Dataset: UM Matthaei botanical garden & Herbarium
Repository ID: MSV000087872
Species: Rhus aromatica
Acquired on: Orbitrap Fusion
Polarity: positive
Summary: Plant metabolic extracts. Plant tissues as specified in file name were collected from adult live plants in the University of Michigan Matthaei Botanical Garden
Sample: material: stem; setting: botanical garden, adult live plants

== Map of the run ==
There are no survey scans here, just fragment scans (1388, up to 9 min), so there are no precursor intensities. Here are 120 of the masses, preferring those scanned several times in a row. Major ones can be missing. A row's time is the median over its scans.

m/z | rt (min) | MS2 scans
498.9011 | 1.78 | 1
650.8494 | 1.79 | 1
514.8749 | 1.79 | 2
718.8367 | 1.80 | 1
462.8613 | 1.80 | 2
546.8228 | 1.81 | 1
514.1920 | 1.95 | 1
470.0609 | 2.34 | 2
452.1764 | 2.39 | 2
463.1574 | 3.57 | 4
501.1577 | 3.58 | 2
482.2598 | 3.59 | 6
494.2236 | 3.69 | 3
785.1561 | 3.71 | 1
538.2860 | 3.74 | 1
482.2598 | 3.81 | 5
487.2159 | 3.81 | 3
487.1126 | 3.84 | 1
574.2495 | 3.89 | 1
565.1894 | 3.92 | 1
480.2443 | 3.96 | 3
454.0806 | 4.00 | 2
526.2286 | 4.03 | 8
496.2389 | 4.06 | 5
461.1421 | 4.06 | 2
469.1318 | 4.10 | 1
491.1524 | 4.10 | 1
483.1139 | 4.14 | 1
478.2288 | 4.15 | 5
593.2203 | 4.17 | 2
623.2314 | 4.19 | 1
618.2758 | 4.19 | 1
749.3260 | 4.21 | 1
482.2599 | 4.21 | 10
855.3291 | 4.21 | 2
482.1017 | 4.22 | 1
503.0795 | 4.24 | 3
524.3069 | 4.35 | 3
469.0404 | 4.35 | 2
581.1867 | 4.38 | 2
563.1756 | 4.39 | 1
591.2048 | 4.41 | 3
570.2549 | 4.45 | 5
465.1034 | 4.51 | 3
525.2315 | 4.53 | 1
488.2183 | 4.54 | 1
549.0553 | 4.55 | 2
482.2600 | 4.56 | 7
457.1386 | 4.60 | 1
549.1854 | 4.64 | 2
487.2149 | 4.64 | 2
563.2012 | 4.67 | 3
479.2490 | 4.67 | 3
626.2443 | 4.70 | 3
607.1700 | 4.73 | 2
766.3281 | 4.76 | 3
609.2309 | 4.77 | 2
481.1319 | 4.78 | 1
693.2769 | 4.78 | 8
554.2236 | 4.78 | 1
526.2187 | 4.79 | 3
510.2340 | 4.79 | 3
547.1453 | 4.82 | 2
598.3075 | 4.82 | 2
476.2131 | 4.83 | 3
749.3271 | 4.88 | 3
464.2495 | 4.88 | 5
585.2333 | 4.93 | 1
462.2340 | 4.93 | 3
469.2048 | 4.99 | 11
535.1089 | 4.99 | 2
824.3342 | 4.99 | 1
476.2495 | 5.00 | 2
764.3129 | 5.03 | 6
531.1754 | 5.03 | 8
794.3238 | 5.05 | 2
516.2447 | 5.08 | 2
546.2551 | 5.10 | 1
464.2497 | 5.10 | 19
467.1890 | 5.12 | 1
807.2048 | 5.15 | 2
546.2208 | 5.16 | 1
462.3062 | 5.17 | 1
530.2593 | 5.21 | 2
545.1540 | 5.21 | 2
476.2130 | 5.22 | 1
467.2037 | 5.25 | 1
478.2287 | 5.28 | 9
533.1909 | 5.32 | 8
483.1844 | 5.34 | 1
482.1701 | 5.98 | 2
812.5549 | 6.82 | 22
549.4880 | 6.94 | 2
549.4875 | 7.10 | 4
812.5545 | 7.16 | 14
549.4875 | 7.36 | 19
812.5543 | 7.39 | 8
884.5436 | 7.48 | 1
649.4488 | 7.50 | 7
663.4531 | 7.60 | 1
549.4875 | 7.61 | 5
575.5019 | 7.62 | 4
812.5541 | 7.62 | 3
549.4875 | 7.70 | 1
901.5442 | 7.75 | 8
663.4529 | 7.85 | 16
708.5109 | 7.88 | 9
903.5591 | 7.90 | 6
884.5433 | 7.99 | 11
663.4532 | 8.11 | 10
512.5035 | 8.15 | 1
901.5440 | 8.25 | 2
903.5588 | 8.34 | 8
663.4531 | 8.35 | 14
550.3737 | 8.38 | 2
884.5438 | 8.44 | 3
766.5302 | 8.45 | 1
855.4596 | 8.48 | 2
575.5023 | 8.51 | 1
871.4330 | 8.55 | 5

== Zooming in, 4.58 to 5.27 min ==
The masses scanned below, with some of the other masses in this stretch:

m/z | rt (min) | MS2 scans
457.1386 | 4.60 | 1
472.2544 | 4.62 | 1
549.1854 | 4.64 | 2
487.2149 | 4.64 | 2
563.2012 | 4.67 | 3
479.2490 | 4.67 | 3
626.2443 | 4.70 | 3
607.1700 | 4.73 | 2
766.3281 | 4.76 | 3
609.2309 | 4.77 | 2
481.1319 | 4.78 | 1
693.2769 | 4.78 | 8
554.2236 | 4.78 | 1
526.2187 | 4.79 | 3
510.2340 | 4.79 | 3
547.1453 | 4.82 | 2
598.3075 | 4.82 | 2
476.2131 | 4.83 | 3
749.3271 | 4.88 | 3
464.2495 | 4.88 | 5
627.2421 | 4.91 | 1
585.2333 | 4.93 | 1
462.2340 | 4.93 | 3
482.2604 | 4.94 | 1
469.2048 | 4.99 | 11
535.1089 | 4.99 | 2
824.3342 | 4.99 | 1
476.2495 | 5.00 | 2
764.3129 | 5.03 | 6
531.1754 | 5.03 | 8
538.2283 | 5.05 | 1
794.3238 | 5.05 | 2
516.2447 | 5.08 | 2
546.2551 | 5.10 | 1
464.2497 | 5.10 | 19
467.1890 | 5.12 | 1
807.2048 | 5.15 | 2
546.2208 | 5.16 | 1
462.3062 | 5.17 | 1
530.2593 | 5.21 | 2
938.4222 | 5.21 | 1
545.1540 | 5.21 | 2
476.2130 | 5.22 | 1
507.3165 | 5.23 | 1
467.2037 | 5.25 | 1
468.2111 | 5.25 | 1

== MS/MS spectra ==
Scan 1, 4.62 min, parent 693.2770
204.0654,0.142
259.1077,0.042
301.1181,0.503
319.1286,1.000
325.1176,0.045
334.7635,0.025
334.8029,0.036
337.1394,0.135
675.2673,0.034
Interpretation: C35H41N4O11+; most likely C35H40N4O11 as [M+H]+. No structure assigned. Class: Tetrapyrroles and derivatives.
Peaks:
  337.1394: C16H21N2O6+
  325.1176: C18H17N2O4+
  319.1286: C16H19N2O5+
  301.1181: C16H17N2O4+
  259.1077: C14H15N2O3+
  204.0654: C11H10NO3+
Ranked candidates for C35H40N4O11 [M+H]+:
  COC(=O)C1C(=O)c2c([nH]c(Cc3[nH]c(C=O)c(C)c3CCO)c2C)C1c1[nH]c(C=C2NC(=O)C(C(O)CO)=C2CO)c(C)c1CCC(=O)O (in silico) 0.11
  not listed 0.89

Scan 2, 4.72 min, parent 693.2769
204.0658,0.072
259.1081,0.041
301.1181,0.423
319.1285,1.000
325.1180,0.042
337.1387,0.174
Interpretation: Ion formula probably C35H41N4O11+. Class: Tetrapyrroles and derivatives.
Peaks:
  337.1387: C16H21N2O6+
  325.1180: C18H17N2O4+
  319.1285: C16H19N2O5+
  301.1181: C16H17N2O4+
  259.1081: C14H15N2O3+
  204.0658: C11H10NO3+

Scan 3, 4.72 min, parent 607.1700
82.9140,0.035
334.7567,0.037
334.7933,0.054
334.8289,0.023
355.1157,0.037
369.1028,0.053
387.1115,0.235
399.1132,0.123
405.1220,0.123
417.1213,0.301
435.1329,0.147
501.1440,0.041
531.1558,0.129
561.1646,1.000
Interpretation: Neutral losses: CH2O2 to 561.1646. Ranked ion formulas (unconfirmed): C25H37O13P2+, score 0.46; C34H27N2O9+, score 0.18.

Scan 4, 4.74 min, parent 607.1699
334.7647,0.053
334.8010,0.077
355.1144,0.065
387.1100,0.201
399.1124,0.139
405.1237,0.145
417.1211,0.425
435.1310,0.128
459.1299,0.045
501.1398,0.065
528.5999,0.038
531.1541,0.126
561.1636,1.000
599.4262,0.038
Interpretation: Neutral losses: CH2O2 to 561.1636. Ranked ion formulas (unconfirmed): C34H27N2O9+, score 0.18.

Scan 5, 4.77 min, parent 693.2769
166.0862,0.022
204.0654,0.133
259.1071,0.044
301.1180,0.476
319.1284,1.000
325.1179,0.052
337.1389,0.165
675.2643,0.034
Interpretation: C35H41N4O11+; most likely C35H40N4O11 as [M+H]+. No structure assigned. Class: Tetrapyrroles and derivatives.
Peaks:
  337.1389: C16H21N2O6+
  325.1179: C18H17N2O4+
  319.1284: C16H19N2O5+
  301.1180: C16H17N2O4+
  259.1071: C14H15N2O3+
  204.0654: C11H10NO3+
Ranked candidates for C35H40N4O11 [M+H]+:
  COC(=O)C1C(=O)c2c([nH]c(Cc3[nH]c(C=O)c(C)c3CCO)c2C)C1c1[nH]c(C=C2NC(=O)C(C(O)CO)=C2CO)c(C)c1CCC(=O)O (in silico) 0.11
  not listed 0.89

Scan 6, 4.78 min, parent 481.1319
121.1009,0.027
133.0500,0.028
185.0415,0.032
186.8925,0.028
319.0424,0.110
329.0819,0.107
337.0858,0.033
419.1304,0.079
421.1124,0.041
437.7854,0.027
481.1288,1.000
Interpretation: Neutral losses: C2H4O2 to 421.1124. Small ions: 121.1009 C9H13+. Ranked ion formulas (unconfirmed): C26H25O7S+, score 0.18.

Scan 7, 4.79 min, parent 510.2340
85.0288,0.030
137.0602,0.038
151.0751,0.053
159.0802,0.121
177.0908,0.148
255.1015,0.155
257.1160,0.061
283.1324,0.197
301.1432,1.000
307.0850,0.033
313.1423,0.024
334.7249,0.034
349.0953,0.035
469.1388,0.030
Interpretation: Tentatively COc1cc(C2Oc3c(OC)cc(CCCO)cc3C2COC2OC(CO)C(O)C2O)ccc1O or a related isomer (C25H32O10, [M+NH4]+).
Peaks:
  301.1432: C18H21O4+
  283.1324: C18H19O3+
  255.1015: C16H15O3+
  177.0908: C11H13O2+
  159.0802: C11H11O+
  151.0751: C9H11O2+

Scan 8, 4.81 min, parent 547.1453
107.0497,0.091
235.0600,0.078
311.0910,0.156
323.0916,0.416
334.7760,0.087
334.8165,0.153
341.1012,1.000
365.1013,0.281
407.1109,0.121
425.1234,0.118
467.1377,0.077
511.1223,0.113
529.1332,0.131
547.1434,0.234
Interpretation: C26H27O13+; most likely C26H26O13 as [M+H]+. No structure assigned. This scan alone may not settle the call.
Peaks:
  547.1434: precursor
  529.1332: C26H25O12+ loss of H2O
  511.1223: C26H23O11+ loss of 2 H2O
  425.1234: C23H21O8+
  407.1109: C23H19O7+
  365.1013: C21H17O6+
  341.1012: C19H17O6+
  323.0916: C19H15O5+
  311.0910: C18H15O5+
  235.0600: C12H11O5+
  107.0497: C7H7O+
Ranked candidates for C26H28O14 [M+H-H2O]+:
  Schaftoside, O=c1cc(-c2ccc(O)cc2)oc2c(C3OCC(O)C(O)C3O)c(O)c(C3OC(CO)C(O)C(O)C3O)c(O)c12 0.07
  Isoschaftoside, O=c1cc(-c2ccc(O)cc2)oc2c(C3OC(CO)C(O)C(O)C3O)c(O)c(C3OCC(O)C(O)C3O)c(O)c12 0.04
  not listed 0.89

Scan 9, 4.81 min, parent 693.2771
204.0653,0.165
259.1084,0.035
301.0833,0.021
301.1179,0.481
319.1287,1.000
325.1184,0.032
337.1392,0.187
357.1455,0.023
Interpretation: Ion formula probably C35H41N4O11+. Class: Tetrapyrroles and derivatives.
Peaks:
  337.1392: C16H21N2O6+
  319.1287: C16H19N2O5+
  301.1179: C16H17N2O4+
  204.0653: C11H10NO3+

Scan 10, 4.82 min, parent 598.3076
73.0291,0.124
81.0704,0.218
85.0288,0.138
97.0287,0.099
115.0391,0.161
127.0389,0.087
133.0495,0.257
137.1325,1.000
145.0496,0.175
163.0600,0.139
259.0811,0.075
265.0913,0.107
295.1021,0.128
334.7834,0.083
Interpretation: C26H48NO14+; most likely C26H44O14 as [M+NH4]+. No structure assigned.
Peaks:
  295.1021: C11H19O9+
  265.0913: C10H17O8+
  259.0811: C11H15O7+
  163.0600: C6H11O5+
  145.0496: C6H9O4+
  137.1325: C10H17+
  133.0495: C5H9O4+
  127.0389: C6H7O3+
  115.0391: C5H7O3+
  97.0287: C5H5O2+
  85.0288: C4H5O2+
  81.0704: C6H9+
  73.0291: C3H5O2+

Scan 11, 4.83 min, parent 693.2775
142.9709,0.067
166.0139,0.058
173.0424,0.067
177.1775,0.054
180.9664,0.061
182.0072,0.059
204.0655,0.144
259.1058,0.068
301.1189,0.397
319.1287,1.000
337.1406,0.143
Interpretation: Ion formula probably C35H41N4O11+. Class: Tetrapyrroles and derivatives.
Peaks:
  337.1406: C16H21N2O6+
  319.1287: C16H19N2O5+
  301.1189: C16H17N2O4+
  204.0655: C11H10NO3+
  166.0139: C7H4NO4+

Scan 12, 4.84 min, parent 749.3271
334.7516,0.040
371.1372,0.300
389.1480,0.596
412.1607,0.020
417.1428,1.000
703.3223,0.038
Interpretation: Ranked ion formulas (unconfirmed): C40H49N2O12+, score 0.17.

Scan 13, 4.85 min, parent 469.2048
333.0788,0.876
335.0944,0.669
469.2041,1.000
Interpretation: C21H34NaO10+; most likely C21H34O10 as [M+Na]+. No structure assigned. This scan alone may not settle the call.
Peaks:
  469.2041: precursor
  335.0944: C11H20NaO10+
  333.0788: C11H18NaO10+
Ranked candidates for C21H34O10 [M+Na]+:
  CC1(C)C2CC=C(COC3OC(COC4OC(CO)C(O)C4O)C(O)C(O)C3O)C1C2 0.09
  CC1(C)C2CC=C(COC3OC(COC4OCC(O)C(O)C4O)C(O)C(O)C3O)C1C2 0.06
  not listed 0.85

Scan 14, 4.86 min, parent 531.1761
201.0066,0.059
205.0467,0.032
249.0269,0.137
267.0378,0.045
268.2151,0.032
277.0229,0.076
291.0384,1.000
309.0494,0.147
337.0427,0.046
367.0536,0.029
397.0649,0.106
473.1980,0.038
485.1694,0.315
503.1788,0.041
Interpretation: Ion formula probably C27H28N2NaO8+. This ion alone may not settle the call.
Peaks:
  503.1788: C26H28N2NaO7+ loss of CO
  485.1694: C26H26N2NaO6+ loss of CH2O2
  337.0427: C15H10N2NaO6+
  291.0384: C14H8N2NaO4+
  267.0378: C12H8N2NaO4+

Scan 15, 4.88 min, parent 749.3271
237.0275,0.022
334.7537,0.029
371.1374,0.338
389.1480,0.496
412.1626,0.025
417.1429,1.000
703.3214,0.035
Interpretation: Ranked ion formulas (unconfirmed): C40H49N2O12+, score 0.18.

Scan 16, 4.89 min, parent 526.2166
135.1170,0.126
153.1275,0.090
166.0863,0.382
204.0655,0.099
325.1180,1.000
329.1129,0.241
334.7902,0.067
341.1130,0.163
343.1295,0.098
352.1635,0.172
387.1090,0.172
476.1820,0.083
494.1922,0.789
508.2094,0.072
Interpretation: C27H32N3O8+; most likely C27H31N3O8 as [M+H]+. No structure assigned. Class: Tetrapyrroles and derivatives.
Peaks:
  508.2094: C27H30N3O7+ loss of H2O
  494.1922: C26H28N3O7+ loss of CH4O
  476.1820: C26H26N3O6+
  387.1090: C20H19O8+
  352.1635: C17H24N2O6+•
  343.1295: C18H19N2O5+
  341.1130: C18H17N2O5+
  329.1129: C17H17N2O5+
  325.1180: C18H17N2O4+
  204.0655: C11H10NO3+
  166.0863: C9H12NO2+
  153.1275: C10H17O+
  135.1170: C10H15+

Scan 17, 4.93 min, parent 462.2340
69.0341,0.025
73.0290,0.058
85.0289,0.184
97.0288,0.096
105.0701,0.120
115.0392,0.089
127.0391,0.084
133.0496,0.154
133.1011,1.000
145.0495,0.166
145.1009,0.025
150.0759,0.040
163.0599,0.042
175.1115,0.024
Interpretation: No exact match. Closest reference: 2-(4-Methoxyphenyl)ethyl 6-O-alpha-L-arabinopyranosyl-beta-D-glucopyranoside, COc1ccc(CCOC2OC(COC3OCC(O)C(O)C3O)C(O)C(O)C2O)cc1 ([M+NH4]+ 464.2126), shifted by -1.9793 (+CH2 -O). Ion C21H36NO10+, neutral C21H32O10. The formula is firmer than the structure.
Peaks:
  175.1115: C12H15O+
  163.0599: C6H11O5+
  150.0759: C5H12NO4+
  145.0495: C6H9O4+
  133.1011: C10H13+
  133.0496: C5H9O4+
  127.0391: C6H7O3+
  115.0392: C5H7O3+
  105.0701: C8H9+
  97.0288: C5H5O2+
  85.0289: C4H5O2+
  73.0290: C3H5O2+
  69.0341: C4H5O+

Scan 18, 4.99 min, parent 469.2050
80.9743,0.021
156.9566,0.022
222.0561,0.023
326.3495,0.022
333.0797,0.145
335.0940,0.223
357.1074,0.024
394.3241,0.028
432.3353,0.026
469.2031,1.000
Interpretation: Ion formula probably C21H34NaO10+.
Peaks:
  469.2031: precursor
  335.0940: C11H20NaO10+
  333.0797: C11H18NaO10+

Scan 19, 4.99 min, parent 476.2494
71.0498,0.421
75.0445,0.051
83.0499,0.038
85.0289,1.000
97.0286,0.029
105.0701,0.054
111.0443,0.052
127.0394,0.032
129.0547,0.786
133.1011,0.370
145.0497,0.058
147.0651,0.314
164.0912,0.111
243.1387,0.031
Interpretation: C22H38NO10+; most likely C22H34O10 as [M+NH4]+. No structure assigned.
Peaks:
  164.0912: C6H14NO4+
  147.0651: C6H11O4+
  145.0497: C6H9O4+
  133.1011: C10H13+
  129.0547: C6H9O3+
  111.0443: C6H7O2+
  105.0701: C8H9+
  85.0289: C4H5O2+
  75.0445: C3H7O2+
  71.0498: C4H7O+

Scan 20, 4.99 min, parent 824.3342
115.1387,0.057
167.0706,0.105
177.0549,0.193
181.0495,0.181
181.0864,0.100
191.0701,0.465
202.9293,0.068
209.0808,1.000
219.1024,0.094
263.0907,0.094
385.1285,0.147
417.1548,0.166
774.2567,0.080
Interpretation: C39H54NO18+; most likely C39H50O18 as [M+NH4]+. No structure assigned. Class: Lignan glycosides.
Peaks:
  417.1548: C22H25O8+
  385.1285: C21H21O7+
  263.0907: C14H15O5+
  219.1024: C13H15O3+
  209.0808: C11H13O4+
  191.0701: C11H11O3+
  181.0864: C10H13O3+
  181.0495: C9H9O4+
  177.0549: C10H9O3+
  167.0706: C9H11O3+
Ranked candidates for C39H50O18 [M+NH4]+:
  COc1cc(C2OCC3C(c4cc(OC)c(OC(CO)C(O)c5cc(OC)c(OC6OC(CO)C(O)C(O)C6O)c(OC)c5)c(OC)c4)OCC23)cc(OC)c1O 0.09
  COc1cc(C(O)C(CO)Oc2c(OC)cc(C3OCC4C(c5cc(OC)c(OC6OC(CO)C(O)C(O)C6O)c(OC)c5)OCC34)cc2OC)cc(OC)c1O 0.07
  not listed 0.84

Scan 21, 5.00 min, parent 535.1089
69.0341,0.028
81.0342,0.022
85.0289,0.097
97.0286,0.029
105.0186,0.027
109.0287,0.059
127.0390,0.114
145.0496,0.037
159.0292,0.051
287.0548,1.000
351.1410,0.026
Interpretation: Likely UNII-Y21Y84KXUM, O=C(O)CC(=O)OCC1OC(Oc2c(-c3ccc(O)cc3)oc3cc(O)cc(O)c3c2=O)C(O)C(O)C1O or a close isomer (C24H22O14, [M+H]+). Class: Flavonoids.
Peaks:
  287.0548: C15H11O6+
  159.0292: C6H7O5+
  127.0390: C6H7O3+
  109.0287: C6H5O2+
  85.0289: C4H5O2+

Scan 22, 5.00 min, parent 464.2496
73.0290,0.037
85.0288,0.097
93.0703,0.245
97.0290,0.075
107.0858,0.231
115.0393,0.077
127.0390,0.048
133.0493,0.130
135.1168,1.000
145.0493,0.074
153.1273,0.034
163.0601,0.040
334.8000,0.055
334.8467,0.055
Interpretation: Tentatively CC1(C)C2CC=C(COC3OC(COC4OCC(O)C(O)C4O)C(O)C(O)C3O)C1C2 or a related isomer (C21H34O10, [M+NH4]+). Class: Prenol lipids.
Peaks:
  145.0493: C6H9O4+
  135.1168: C10H15+
  133.0493: C5H9O4+
  127.0390: C6H7O3+
  115.0393: C5H7O3+
  107.0858: C8H11+
  97.0290: C5H5O2+
  93.0703: C7H9+
  85.0288: C4H5O2+

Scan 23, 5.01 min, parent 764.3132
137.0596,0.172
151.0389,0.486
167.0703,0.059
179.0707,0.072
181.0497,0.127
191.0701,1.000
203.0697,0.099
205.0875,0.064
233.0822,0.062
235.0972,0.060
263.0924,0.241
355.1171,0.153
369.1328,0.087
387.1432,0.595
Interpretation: Tentatively COc1cc(C2OC(c3cc(OC)c(OC(CO)C(O)c4ccc(OC5OC(CO)C(O)C(O)C5O)c(OC)c4)c(OC)c3)C3COCC23)ccc1O or a related isomer (C37H46O16, [M+NH4]+). Class: Lignan glycosides.
Peaks:
  387.1432: C21H23O7+
  369.1328: C21H21O6+
  355.1171: C20H19O6+
  263.0924: C14H15O5+
  235.0972: C13H15O4+
  233.0822: C13H13O4+
  203.0697: C12H11O3+
  191.0701: C11H11O3+
  181.0497: C9H9O4+
  179.0707: C10H11O3+
  167.0703: C9H11O3+
  151.0389: C8H7O3+
  137.0596: C8H9O2+

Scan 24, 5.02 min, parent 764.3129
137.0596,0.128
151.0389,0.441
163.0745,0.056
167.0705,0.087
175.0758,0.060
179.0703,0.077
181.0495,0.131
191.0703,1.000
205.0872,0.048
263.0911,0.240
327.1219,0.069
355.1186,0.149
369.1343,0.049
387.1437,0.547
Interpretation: Tentatively COc1cc(C2OC(c3cc(OC)c(OC(CO)C(O)c4ccc(OC5OC(CO)C(O)C(O)C5O)c(OC)c4)c(OC)c3)C3COCC23)ccc1O or a related isomer (C37H46O16, [M+NH4]+). Class: Lignan glycosides.
Peaks:
  387.1437: C21H23O7+
  369.1343: C21H21O6+
  355.1186: C20H19O6+
  327.1219: C19H19O5+
  263.0911: C14H15O5+
  205.0872: C12H13O3+
  191.0703: C11H11O3+
  181.0495: C9H9O4+
  179.0703: C10H11O3+
  175.0758: C11H11O2+
  167.0705: C9H11O3+
  151.0389: C8H7O3+
  137.0596: C8H9O2+

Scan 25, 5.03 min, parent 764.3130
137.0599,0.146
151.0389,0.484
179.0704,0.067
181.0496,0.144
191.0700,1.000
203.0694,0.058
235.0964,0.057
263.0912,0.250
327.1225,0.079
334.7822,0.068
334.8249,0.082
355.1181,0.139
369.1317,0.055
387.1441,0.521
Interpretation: Tentatively COc1cc(C2OC(c3cc(OC)c(OC(CO)C(O)c4ccc(OC5OC(CO)C(O)C(O)C5O)c(OC)c4)c(OC)c3)C3COCC23)ccc1O or a related isomer (C37H46O16, [M+NH4]+).
Peaks:
  387.1441: C21H23O7+
  369.1317: C21H21O6+
  355.1181: C20H19O6+
  327.1225: C19H19O5+
  263.0912: C14H15O5+
  235.0964: C13H15O4+
  203.0694: C12H11O3+
  191.0700: C11H11O3+
  181.0496: C9H9O4+
  179.0704: C10H11O3+
  151.0389: C8H7O3+
  137.0599: C8H9O2+

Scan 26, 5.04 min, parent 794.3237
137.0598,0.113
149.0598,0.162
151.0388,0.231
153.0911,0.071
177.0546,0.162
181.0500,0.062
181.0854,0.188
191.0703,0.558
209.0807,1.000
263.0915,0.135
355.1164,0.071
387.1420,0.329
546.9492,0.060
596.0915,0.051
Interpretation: Tentatively COc1cc(C(O)C(CO)Oc2c(OC)cc(C3OC(c4cc(OC)c(O)c(OC)c4)C4COCC34)cc2OC)ccc1OC1OC(CO)C(O)C(O)C1O or a related isomer (C38H48O17, [M+NH4]+). Class: Lignan glycosides.
Peaks:
  596.0915: C24H22NO17+
  355.1164: C20H19O6+
  263.0915: C14H15O5+
  209.0807: C11H13O4+
  191.0703: C11H11O3+
  181.0854: C10H13O3+
  181.0500: C9H9O4+
  177.0546: C10H9O3+
  153.0911: C9H13O2+
  151.0388: C8H7O3+
  149.0598: C9H9O2+
  137.0598: C8H9O2+

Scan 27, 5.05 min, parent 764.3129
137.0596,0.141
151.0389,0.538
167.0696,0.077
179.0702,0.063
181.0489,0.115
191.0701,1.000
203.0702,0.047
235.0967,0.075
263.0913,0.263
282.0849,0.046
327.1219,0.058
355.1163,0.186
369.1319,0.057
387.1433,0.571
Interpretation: Tentatively COc1cc(C2OC(c3cc(OC)c(OC(CO)C(O)c4ccc(OC5OC(CO)C(O)C(O)C5O)c(OC)c4)c(OC)c3)C3COCC23)ccc1O or a related isomer (C37H46O16, [M+NH4]+). Class: Lignan glycosides.
Peaks:
  387.1433: C21H23O7+
  369.1319: C21H21O6+
  355.1163: C20H19O6+
  327.1219: C19H19O5+
  263.0913: C14H15O5+
  235.0967: C13H15O4+
  203.0702: C12H11O3+
  191.0701: C11H11O3+
  181.0489: C9H9O4+
  179.0702: C10H11O3+
  167.0696: C9H11O3+
  151.0389: C8H7O3+
  137.0596: C8H9O2+

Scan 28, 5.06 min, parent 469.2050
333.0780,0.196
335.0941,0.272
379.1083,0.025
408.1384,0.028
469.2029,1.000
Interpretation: Ion formula probably C21H34NaO10+.
Peaks:
  469.2029: precursor
  335.0941: C11H20NaO10+
  333.0780: C11H18NaO10+
Ranked candidates for C21H34O10 [M+Na]+:
  C=C1C(OC2OC(COC3OCC(O)C(O)C3O)C(O)C(O)C2O)CC2CC1C2(C)C 0.14
  not listed 0.86

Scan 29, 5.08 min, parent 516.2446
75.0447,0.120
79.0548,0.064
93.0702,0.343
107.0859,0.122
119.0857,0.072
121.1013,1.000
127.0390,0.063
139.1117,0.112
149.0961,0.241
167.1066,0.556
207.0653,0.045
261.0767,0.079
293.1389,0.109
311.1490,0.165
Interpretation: C24H38NO11+; most likely C24H34O11 as [M+NH4]+. No structure assigned. Class: Saccharolipids.
Peaks:
  311.1490: C16H23O6+
  293.1389: C16H21O5+
  261.0767: C14H13O5+
  207.0653: C11H11O4+
  167.1066: C10H15O2+
  149.0961: C10H13O+
  139.1117: C9H15O+
  127.0390: C6H7O3+
  121.1013: C9H13+
  119.0857: C9H11+
  107.0859: C8H11+
  93.0702: C7H9+
  79.0548: C6H7+
  75.0447: C3H7O2+

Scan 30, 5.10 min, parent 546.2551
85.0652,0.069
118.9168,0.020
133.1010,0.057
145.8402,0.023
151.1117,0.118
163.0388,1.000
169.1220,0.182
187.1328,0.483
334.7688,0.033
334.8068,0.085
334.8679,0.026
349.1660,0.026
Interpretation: Ion formula probably C25H40NO12+.
Peaks:
  187.1328: C10H19O3+
  169.1220: C10H17O2+
  163.0388: C9H7O3+
  151.1117: C10H15O+
  133.1010: C10H13+
  85.0652: C5H9O+

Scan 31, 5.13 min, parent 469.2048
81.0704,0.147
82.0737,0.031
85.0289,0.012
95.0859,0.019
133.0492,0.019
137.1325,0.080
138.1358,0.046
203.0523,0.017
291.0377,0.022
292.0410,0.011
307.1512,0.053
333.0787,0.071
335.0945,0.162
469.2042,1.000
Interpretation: C21H34NaO10+; most likely C21H34O10 as [M+Na]+. No structure assigned.
Peaks:
  469.2042: precursor
  335.0945: C11H20NaO10+
  333.0787: C11H18NaO10+
  307.1512: C15H24NaO5+
  203.0523: C6H12NaO6+
  137.1325: C10H17+
  133.0492: C5H9O4+
  95.0859: C7H11+
  85.0289: C4H5O2+
  81.0704: C6H9+

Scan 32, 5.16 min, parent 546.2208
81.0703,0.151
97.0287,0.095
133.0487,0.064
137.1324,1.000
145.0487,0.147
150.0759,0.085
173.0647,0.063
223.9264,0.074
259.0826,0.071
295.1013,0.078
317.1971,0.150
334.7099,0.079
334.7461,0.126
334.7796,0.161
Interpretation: Composition C21H40NO13S+; not identified further.
Peaks:
  317.1971: C16H29O6+
  259.0826: C11H15O7+
  150.0759: C5H12NO4+
  145.0487: C6H9O4+
  137.1324: C10H17+
  133.0487: C5H9O4+
  97.0287: C5H5O2+
  81.0703: C6H9+

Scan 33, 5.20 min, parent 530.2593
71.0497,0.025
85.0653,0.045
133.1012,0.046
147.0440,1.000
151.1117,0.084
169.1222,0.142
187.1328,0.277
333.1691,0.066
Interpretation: C25H40NO11+; most likely C25H36O11 as [M+NH4]+. No structure assigned.
Peaks:
  333.1691: C19H25O5+
  187.1328: C10H19O3+
  169.1222: C10H17O2+
  151.1117: C10H15O+
  147.0440: C9H7O2+
  133.1012: C10H13+
  85.0653: C5H9O+

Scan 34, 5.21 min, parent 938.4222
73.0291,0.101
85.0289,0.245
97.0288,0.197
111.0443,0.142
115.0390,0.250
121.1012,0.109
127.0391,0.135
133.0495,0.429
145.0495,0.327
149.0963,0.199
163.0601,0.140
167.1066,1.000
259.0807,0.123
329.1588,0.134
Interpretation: C42H68NO22+; most likely C42H64O22 as [M+NH4]+. No structure assigned.
Peaks:
  329.1588: C16H25O7+
  259.0807: C11H15O7+
  167.1066: C10H15O2+
  163.0601: C6H11O5+
  149.0963: C10H13O+
  145.0495: C6H9O4+
  133.0495: C5H9O4+
  127.0391: C6H7O3+
  121.1012: C9H13+
  115.0390: C5H7O3+
  111.0443: C6H7O2+
  97.0288: C5H5O2+
  85.0289: C4H5O2+
  73.0291: C3H5O2+

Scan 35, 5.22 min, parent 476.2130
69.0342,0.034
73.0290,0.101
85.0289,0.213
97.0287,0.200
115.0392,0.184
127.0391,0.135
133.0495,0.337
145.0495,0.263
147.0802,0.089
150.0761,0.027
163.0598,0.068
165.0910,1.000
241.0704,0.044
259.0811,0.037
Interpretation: C21H34NO11+; most likely C21H30O11 as [M+NH4]+. No structure assigned.
Peaks:
  241.0704: C11H13O6+
  165.0910: C10H13O2+
  163.0598: C6H11O5+
  147.0802: C10H11O+
  145.0495: C6H9O4+
  133.0495: C5H9O4+
  127.0391: C6H7O3+
  115.0392: C5H7O3+
  97.0287: C5H5O2+
  85.0289: C4H5O2+
  73.0290: C3H5O2+
Ranked candidates for C21H30O11 [M+NH4]+:
  Gein, C=CCc1ccc(OC2OC(COC3OCC(O)C(O)C3O)C(O)C(O)C2O)c(OC)c1 0.44
  not listed 0.56

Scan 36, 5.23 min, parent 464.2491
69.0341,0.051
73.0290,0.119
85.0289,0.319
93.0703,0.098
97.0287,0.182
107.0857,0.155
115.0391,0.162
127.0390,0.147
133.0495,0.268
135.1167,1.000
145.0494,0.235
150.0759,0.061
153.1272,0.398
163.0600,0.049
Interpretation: C21H38NO10+; most likely C21H34O10 as [M+NH4]+. No structure assigned. Class: Prenol lipids.
Peaks:
  163.0600: C6H11O5+
  153.1272: C10H17O+
  150.0759: C5H12NO4+
  145.0494: C6H9O4+
  135.1167: C10H15+
  133.0495: C5H9O4+
  127.0390: C6H7O3+
  115.0391: C5H7O3+
  107.0857: C8H11+
  97.0287: C5H5O2+
  93.0703: C7H9+
  85.0289: C4H5O2+
  73.0290: C3H5O2+
  69.0341: C4H5O+

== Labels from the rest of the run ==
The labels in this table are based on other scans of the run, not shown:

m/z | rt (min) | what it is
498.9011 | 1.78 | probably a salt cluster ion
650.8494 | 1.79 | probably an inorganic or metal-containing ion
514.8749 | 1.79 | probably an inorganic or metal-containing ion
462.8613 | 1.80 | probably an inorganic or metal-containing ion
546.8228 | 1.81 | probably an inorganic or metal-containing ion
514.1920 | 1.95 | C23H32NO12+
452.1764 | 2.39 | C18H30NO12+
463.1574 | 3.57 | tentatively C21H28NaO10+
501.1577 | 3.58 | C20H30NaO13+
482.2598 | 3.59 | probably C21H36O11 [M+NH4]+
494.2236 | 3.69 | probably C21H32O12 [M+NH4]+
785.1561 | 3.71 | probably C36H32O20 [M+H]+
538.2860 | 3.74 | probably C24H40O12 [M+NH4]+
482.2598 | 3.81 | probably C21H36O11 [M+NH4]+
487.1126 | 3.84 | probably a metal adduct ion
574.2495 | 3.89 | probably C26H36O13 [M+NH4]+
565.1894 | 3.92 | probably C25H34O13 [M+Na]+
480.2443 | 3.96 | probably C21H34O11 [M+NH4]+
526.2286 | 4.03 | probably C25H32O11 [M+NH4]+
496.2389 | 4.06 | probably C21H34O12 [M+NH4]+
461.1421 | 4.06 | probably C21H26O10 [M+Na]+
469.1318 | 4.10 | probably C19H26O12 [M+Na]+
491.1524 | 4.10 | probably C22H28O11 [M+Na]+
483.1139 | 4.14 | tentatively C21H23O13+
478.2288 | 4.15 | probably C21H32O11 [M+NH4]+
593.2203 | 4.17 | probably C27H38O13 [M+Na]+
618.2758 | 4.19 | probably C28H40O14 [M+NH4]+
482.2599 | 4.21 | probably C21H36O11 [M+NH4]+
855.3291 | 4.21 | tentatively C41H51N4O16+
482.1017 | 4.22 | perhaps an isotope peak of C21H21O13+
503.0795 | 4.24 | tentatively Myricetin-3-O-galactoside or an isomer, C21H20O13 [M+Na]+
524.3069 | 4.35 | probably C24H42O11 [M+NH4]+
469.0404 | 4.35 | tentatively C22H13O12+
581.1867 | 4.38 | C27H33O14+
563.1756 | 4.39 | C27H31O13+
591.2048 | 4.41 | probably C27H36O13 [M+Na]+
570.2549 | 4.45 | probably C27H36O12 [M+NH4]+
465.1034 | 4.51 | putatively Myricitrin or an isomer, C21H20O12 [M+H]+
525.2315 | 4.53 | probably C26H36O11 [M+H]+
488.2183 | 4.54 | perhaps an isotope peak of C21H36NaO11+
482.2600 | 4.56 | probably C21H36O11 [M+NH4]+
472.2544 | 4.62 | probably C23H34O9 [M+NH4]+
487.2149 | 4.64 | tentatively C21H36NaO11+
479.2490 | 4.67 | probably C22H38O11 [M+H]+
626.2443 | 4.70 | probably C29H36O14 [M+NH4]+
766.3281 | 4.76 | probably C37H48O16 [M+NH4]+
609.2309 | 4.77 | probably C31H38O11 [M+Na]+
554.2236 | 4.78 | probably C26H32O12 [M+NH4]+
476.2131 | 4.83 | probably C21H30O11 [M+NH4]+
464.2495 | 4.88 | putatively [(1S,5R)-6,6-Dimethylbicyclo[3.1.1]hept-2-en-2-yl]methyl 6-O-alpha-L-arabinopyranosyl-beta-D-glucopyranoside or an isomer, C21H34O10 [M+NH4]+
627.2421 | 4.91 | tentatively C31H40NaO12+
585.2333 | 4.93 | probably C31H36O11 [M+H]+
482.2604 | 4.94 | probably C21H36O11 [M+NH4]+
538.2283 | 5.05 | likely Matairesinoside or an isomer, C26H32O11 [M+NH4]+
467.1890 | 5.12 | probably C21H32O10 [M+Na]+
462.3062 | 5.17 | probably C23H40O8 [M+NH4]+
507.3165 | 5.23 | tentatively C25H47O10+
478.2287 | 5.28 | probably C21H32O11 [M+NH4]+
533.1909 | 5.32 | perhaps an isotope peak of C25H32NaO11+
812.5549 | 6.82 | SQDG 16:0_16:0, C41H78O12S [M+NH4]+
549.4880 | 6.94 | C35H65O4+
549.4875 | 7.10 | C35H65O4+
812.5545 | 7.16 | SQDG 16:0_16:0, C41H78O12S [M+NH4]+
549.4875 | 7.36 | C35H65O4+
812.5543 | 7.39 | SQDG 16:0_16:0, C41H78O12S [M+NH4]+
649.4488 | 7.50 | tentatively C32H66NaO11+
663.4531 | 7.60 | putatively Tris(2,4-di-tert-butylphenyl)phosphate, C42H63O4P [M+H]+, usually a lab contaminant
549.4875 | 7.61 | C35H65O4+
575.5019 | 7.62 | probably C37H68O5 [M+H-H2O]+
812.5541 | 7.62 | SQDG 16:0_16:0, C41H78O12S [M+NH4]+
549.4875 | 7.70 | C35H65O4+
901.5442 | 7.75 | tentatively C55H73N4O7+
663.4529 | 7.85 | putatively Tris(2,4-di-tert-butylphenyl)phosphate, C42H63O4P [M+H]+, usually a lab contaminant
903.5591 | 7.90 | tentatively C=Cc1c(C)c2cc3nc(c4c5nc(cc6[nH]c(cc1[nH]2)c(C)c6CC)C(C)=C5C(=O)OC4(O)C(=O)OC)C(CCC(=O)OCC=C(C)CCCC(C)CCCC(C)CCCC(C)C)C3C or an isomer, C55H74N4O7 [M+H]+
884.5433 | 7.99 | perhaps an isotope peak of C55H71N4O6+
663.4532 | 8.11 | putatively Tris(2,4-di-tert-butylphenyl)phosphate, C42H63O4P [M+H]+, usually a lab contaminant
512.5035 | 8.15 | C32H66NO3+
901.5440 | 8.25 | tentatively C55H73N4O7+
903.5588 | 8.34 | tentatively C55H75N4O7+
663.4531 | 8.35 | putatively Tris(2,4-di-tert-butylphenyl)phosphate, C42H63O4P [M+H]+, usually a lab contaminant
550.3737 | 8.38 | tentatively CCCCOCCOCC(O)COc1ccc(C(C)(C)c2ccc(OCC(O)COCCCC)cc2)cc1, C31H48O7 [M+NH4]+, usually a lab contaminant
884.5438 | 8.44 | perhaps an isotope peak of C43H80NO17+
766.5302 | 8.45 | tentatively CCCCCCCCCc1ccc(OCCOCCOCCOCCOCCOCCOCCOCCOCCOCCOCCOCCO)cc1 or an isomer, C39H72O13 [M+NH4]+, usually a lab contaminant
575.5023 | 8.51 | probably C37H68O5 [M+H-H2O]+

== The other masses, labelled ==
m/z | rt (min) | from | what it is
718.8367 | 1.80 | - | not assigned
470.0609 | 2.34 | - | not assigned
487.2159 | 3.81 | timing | probably [M+Na]+ of the molecule that gives 482.2598 (C21H36O11)
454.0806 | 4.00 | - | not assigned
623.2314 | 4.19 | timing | probably [M+Na]+ of the molecule that gives 618.2758 (C28H40O14)
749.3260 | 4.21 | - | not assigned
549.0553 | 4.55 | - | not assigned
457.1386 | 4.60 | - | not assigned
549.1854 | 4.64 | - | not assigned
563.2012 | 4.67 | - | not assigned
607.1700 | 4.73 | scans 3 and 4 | not assigned
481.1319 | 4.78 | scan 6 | not assigned
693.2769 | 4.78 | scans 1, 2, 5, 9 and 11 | probably C35H40N4O11 [M+H]+
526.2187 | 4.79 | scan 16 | probably C27H31N3O8 [M+H]+
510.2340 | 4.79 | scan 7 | tentatively COc1cc(C2Oc3c(OC)cc(CCCO)cc3C2COC2OC(CO)C(O)C2O)ccc1O or an isomer, C25H32O10 [M+NH4]+
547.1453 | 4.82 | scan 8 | probably C26H26O13 [M+H]+
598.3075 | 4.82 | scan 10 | probably C26H44O14 [M+NH4]+
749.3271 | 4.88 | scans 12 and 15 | not assigned
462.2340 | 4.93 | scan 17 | probably C21H32O10 [M+NH4]+
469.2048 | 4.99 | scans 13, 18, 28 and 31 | probably C21H34O10 [M+Na]+
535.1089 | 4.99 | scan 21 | likely UNII-Y21Y84KXUM or an isomer, C24H22O14 [M+H]+
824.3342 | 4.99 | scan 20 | probably C39H50O18 [M+NH4]+
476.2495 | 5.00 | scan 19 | probably C22H34O10 [M+NH4]+
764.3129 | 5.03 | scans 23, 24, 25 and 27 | tentatively COc1cc(C2OC(c3cc(OC)c(OC(CO)C(O)c4ccc(OC5OC(CO)C(O)C(O)C5O)c(OC)c4)c(OC)c3)C3COCC23)ccc1O or an isomer, C37H46O16 [M+NH4]+
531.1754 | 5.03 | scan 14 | tentatively C27H28N2NaO8+
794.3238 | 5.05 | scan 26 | tentatively COc1cc(C(O)C(CO)Oc2c(OC)cc(C3OC(c4cc(OC)c(O)c(OC)c4)C4COCC34)cc2OC)ccc1OC1OC(CO)C(O)C(O)C1O or an isomer, C38H48O17 [M+NH4]+
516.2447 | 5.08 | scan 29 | probably C24H34O11 [M+NH4]+
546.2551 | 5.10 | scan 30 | tentatively C25H40NO12+
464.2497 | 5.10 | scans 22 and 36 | tentatively CC1(C)C2CC=C(COC3OC(COC4OCC(O)C(O)C4O)C(O)C(O)C3O)C1C2 or an isomer, C21H34O10 [M+NH4]+
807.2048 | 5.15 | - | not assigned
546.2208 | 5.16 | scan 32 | C21H40NO13S+
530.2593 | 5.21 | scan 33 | probably C25H36O11 [M+NH4]+
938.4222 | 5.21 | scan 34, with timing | probably [2M+NH4]+ of the molecule that gives 478.2287 (C21H32O11)
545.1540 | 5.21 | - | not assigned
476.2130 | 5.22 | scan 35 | probably C21H30O11 [M+NH4]+
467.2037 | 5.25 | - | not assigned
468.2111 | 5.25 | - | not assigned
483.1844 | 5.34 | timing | probably [M+Na]+ of the molecule that gives 478.2287 (C21H32O11)
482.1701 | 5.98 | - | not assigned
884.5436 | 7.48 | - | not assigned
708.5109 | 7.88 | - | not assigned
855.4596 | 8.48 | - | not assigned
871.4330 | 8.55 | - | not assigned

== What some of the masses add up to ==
- At 3.81 min, 2 masses probably come from one molecule, C21H36O11: 482.2598 [M+NH4]+ and 487.2159 [M+Na]+.
- At 4.19 min, 2 masses probably come from one molecule, C28H40O14: 618.2758 [M+NH4]+ and 623.2314 [M+Na]+.
- At 5.28 min, 3 masses probably come from one molecule, C21H32O11: 478.2287 [M+NH4]+, 483.1844 [M+Na]+ and 938.4222 [2M+NH4]+.